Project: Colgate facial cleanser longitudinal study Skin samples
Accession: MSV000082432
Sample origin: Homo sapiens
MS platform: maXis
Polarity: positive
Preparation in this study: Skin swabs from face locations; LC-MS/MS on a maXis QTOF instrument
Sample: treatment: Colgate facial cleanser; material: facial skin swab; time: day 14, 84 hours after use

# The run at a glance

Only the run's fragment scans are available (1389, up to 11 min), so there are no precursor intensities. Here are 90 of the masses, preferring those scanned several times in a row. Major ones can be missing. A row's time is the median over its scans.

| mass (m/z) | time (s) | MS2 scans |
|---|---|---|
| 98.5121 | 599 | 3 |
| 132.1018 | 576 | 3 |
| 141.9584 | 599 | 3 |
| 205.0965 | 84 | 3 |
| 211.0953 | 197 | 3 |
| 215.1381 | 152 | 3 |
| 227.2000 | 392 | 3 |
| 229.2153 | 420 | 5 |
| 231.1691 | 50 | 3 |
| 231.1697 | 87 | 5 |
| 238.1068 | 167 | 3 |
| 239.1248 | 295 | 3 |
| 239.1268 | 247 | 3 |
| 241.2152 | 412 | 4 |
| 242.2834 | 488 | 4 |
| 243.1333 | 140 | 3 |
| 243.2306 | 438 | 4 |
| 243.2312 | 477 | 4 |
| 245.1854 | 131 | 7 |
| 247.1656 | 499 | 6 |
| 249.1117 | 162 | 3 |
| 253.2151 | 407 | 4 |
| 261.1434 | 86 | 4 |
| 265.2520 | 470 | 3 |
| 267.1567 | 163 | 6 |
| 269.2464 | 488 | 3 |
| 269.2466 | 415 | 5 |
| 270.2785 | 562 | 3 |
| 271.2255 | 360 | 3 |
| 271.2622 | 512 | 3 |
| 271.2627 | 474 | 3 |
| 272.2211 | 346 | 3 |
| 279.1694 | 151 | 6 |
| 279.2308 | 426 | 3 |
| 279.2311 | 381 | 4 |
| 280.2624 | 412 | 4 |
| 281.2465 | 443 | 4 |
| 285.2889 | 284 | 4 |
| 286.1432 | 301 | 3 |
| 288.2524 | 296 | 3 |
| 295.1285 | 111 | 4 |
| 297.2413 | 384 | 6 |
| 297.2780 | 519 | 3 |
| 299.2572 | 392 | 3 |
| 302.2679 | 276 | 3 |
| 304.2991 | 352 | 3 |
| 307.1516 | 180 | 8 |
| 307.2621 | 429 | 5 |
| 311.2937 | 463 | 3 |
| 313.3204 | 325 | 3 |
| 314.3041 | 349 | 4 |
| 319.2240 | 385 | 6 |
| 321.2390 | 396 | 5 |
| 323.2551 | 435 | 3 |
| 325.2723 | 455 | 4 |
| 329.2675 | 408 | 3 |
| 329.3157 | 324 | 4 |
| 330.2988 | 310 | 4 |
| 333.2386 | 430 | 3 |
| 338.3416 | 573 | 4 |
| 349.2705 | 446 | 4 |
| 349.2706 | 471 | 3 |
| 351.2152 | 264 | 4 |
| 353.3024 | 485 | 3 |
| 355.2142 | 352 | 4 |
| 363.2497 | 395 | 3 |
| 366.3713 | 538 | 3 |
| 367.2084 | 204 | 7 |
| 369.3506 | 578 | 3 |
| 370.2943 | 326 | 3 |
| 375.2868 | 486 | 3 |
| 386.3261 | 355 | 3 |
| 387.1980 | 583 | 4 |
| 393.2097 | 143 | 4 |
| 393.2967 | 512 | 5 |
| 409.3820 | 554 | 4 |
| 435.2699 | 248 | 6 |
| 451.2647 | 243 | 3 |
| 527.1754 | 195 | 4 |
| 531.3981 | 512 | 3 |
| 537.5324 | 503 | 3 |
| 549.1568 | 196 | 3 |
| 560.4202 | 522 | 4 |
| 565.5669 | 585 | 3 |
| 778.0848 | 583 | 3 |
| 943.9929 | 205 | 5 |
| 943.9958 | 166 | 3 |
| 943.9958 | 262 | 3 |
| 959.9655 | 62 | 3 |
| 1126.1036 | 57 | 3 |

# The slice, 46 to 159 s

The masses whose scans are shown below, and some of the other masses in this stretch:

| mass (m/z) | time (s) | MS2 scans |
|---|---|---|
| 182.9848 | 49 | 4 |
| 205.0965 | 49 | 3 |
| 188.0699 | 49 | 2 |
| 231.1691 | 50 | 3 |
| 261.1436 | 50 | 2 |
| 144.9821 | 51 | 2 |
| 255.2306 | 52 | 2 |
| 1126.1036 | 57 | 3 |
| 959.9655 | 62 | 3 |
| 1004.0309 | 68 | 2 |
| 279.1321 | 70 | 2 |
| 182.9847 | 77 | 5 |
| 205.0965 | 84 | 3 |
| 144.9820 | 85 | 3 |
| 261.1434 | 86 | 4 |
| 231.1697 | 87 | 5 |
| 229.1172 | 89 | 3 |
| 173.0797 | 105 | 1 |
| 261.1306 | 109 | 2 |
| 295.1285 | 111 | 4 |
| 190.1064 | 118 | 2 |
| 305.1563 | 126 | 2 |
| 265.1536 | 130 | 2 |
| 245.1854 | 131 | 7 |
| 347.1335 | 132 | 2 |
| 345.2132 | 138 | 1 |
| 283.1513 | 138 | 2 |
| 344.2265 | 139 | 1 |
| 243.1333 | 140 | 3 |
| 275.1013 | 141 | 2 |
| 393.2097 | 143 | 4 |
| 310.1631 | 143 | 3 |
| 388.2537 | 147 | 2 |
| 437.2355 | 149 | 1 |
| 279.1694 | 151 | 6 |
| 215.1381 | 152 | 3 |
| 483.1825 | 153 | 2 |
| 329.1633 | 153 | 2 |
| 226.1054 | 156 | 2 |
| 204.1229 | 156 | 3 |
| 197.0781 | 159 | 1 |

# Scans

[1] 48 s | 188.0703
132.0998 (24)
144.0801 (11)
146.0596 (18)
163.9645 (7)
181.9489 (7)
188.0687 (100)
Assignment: Composition C11H10NO2+; not identified further. This scan alone may not settle the call.

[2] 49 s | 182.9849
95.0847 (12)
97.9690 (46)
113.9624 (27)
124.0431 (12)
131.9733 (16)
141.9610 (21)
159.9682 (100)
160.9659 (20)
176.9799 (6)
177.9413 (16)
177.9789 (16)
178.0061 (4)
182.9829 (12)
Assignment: Reads as inorganic or metal-containing ion.

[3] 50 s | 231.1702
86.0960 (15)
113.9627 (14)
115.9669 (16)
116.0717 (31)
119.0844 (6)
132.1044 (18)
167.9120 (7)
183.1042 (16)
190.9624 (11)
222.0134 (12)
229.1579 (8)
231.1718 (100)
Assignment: Best ion formula, uncertain: C11H23N2O3+. This scan alone may not settle the call.

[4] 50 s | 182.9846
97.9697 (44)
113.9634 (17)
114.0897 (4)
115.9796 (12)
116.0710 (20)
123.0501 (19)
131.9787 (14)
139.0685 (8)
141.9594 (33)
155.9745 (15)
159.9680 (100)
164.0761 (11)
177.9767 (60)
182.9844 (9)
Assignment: Reads as inorganic or metal-containing ion.

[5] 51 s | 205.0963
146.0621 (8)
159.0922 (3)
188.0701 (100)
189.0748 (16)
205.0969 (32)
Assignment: Likely Tryptophan, NC(Cc1c[nH]c2ccccc12)C(=O)O (C11H12N2O2, [M+H]+). Likely class: Indoles and derivatives. This scan alone may not settle the call.
Structure candidates for C11H12N2O2 [M+H]+, most likely first:
  0.72 Tryptophan, NC(Cc1c[nH]c2ccccc12)C(=O)O
  0.28 something else
Peak assignments:
  m/z 205.0969 C11H13N2O2+ (precursor)
  m/z 188.0701 C11H10NO2+ (NH3 lost)

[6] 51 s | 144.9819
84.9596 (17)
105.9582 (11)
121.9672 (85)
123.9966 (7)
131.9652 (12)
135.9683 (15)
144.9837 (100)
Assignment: Best ion formula, uncertain: C5H2N2NaS+. This scan alone may not settle the call. Much of the strong signal is not assigned to this ion.

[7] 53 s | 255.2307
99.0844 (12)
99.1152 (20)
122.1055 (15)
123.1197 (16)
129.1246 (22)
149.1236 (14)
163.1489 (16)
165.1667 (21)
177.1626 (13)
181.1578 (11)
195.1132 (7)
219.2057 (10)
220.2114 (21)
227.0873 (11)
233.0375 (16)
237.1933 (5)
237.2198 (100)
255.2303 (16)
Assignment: C16H31O2+; most likely C16H30O2 as [M+H]+. No structure assigned. Much of the strong signal is not assigned to this ion.

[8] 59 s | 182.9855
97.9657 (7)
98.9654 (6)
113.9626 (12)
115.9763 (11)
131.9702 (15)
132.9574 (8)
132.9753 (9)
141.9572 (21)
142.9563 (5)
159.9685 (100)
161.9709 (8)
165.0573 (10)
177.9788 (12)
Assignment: Reads as inorganic or metal-containing ion.

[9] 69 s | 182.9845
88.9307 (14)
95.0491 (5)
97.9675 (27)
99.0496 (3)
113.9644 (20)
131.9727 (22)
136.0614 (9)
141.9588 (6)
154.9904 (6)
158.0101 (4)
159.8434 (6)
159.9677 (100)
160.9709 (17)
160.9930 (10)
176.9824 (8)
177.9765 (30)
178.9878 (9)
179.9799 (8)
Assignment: Reads as inorganic or metal-containing ion.

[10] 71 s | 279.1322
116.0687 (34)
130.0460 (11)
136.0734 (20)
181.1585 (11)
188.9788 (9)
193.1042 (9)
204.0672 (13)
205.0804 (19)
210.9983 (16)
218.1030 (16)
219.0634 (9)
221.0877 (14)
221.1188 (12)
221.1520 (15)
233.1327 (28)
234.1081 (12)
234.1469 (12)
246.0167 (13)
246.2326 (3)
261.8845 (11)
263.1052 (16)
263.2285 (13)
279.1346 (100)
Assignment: Best ion formula, uncertain: C14H19N2O4+. This scan alone may not settle the call.

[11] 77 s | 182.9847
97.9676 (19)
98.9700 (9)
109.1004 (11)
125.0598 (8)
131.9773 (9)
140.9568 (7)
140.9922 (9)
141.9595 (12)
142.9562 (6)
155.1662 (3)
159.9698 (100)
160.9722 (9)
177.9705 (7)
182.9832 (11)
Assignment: Reads as inorganic or metal-containing ion.

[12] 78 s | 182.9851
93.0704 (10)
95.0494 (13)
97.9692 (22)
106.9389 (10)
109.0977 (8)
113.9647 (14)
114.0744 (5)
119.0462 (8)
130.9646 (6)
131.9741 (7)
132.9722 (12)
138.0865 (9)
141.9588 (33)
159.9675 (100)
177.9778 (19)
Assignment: Reads as inorganic or metal-containing ion.

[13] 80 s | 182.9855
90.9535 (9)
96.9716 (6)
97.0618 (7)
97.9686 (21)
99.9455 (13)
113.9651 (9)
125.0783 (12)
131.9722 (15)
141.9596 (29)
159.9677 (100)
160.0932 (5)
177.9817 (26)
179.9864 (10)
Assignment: Reads as inorganic or metal-containing ion.

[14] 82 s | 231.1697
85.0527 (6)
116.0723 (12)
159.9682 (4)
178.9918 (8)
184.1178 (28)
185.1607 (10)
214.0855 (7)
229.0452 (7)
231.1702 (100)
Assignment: Composition C11H23N2O3+; not identified further. This scan alone may not settle the call.

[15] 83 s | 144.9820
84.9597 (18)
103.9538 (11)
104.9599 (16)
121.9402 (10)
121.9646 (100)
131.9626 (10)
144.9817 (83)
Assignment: Reads as inorganic or metal-containing ion.

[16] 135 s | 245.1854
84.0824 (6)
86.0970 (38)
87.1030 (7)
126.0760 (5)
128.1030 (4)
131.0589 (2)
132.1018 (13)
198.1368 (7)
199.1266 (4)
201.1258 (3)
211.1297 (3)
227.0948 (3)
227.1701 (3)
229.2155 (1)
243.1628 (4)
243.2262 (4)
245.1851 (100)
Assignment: C12H25N2O3+; most likely C12H24N2O3 as [M+H]+. No structure assigned. Likely class: Carboxylic acids and derivatives.
Peak assignments:
  m/z 245.1851 C12H25N2O3+ (precursor)
  m/z 132.1018 C6H14NO2+ (C6H11NO lost)
  m/z 86.0970 C5H12N+ (C7H13NO3 lost)

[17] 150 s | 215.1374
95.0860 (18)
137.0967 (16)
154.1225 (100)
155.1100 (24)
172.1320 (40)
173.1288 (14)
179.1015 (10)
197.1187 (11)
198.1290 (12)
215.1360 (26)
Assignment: C10H19N2O3+; most likely C10H18N2O3 as [M+H]+. No structure assigned.
Structure candidates for C10H18N2O3 [M+H]+, most likely first:
  0.26 Dethiobiotin, CC1NC(=O)NC1CCCCCC(=O)O
  0.74 something else
Peak assignments:
  m/z 215.1360 C10H19N2O3+ (precursor)
  m/z 173.1288 C8H17N2O2+ (C2H2O lost)
  m/z 172.1320 C9H18NO2+ (HNCO lost)
  m/z 154.1225 C9H16NO+ (CH3NO2 lost)
  m/z 137.0967 C9H13O+ (CH6N2O2 lost)
  m/z 95.0860 C7H11+ (C3H8N2O3 lost)

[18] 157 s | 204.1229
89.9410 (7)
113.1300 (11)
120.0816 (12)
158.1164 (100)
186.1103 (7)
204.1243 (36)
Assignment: Composition C9H18NO4+; not identified further. Likely class: Carboxylic acids and derivatives.
Peak assignments:
  m/z 204.1243 C9H18NO4+ (precursor)
  m/z 158.1164 C8H16NO2+ (CH2O2 lost)
  m/z 120.0816 C8H10N+

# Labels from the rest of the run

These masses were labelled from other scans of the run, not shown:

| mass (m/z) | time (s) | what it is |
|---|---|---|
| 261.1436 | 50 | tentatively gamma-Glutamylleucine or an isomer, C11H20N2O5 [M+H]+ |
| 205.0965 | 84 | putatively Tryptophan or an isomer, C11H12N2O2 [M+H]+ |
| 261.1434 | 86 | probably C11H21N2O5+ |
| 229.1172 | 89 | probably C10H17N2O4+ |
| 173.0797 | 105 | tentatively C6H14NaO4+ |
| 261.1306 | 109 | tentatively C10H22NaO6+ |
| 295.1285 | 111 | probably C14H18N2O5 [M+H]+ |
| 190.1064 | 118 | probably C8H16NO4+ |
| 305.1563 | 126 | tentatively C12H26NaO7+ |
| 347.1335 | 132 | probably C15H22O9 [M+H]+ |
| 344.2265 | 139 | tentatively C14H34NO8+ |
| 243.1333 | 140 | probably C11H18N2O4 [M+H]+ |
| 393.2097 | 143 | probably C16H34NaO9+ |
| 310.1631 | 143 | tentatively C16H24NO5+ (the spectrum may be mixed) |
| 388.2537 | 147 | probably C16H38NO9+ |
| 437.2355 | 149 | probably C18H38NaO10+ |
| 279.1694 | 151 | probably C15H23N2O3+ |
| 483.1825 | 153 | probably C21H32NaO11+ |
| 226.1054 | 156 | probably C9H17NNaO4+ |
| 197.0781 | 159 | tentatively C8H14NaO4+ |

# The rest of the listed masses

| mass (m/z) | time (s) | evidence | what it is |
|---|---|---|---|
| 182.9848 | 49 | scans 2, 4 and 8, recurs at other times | probably an inorganic or metal-containing ion (perhaps background, or a peak's tail) |
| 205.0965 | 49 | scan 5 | likely Tryptophan, C11H12N2O2 [M+H]+ |
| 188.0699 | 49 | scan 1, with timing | probably [M+H-NH3]+ of the molecule that gives 205.0965 (likely Tryptophan) |
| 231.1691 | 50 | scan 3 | tentatively C11H23N2O3+ |
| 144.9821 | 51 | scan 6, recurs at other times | tentatively C5H2N2NaS+ (the spectrum may be mixed) (perhaps background, or a peak's tail) |
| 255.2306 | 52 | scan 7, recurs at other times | probably C16H30O2 [M+H]+ (the spectrum may be mixed) (perhaps background, or a peak's tail) |
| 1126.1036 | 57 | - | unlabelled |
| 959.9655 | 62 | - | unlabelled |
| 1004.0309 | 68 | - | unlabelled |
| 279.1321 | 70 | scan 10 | tentatively C14H19N2O4+ |
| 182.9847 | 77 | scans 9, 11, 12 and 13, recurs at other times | probably an inorganic or metal-containing ion (perhaps background, or a peak's tail) |
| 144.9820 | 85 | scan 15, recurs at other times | probably an inorganic or metal-containing ion (perhaps background, or a peak's tail) |
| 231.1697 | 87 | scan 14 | probably C11H23N2O3+ |
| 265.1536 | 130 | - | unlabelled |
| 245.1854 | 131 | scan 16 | probably C12H24N2O3 [M+H]+ |
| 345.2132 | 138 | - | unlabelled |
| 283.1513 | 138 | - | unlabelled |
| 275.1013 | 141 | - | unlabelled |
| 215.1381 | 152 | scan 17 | probably C10H18N2O3 [M+H]+ |
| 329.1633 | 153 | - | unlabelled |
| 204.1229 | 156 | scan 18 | C9H18NO4+ |

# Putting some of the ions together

- At 49 s, 2 masses probably come from one molecule, likely Tryptophan (C11H12N2O2): 205.0965 [M+H]+ and 188.0699 [M+H-NH3]+.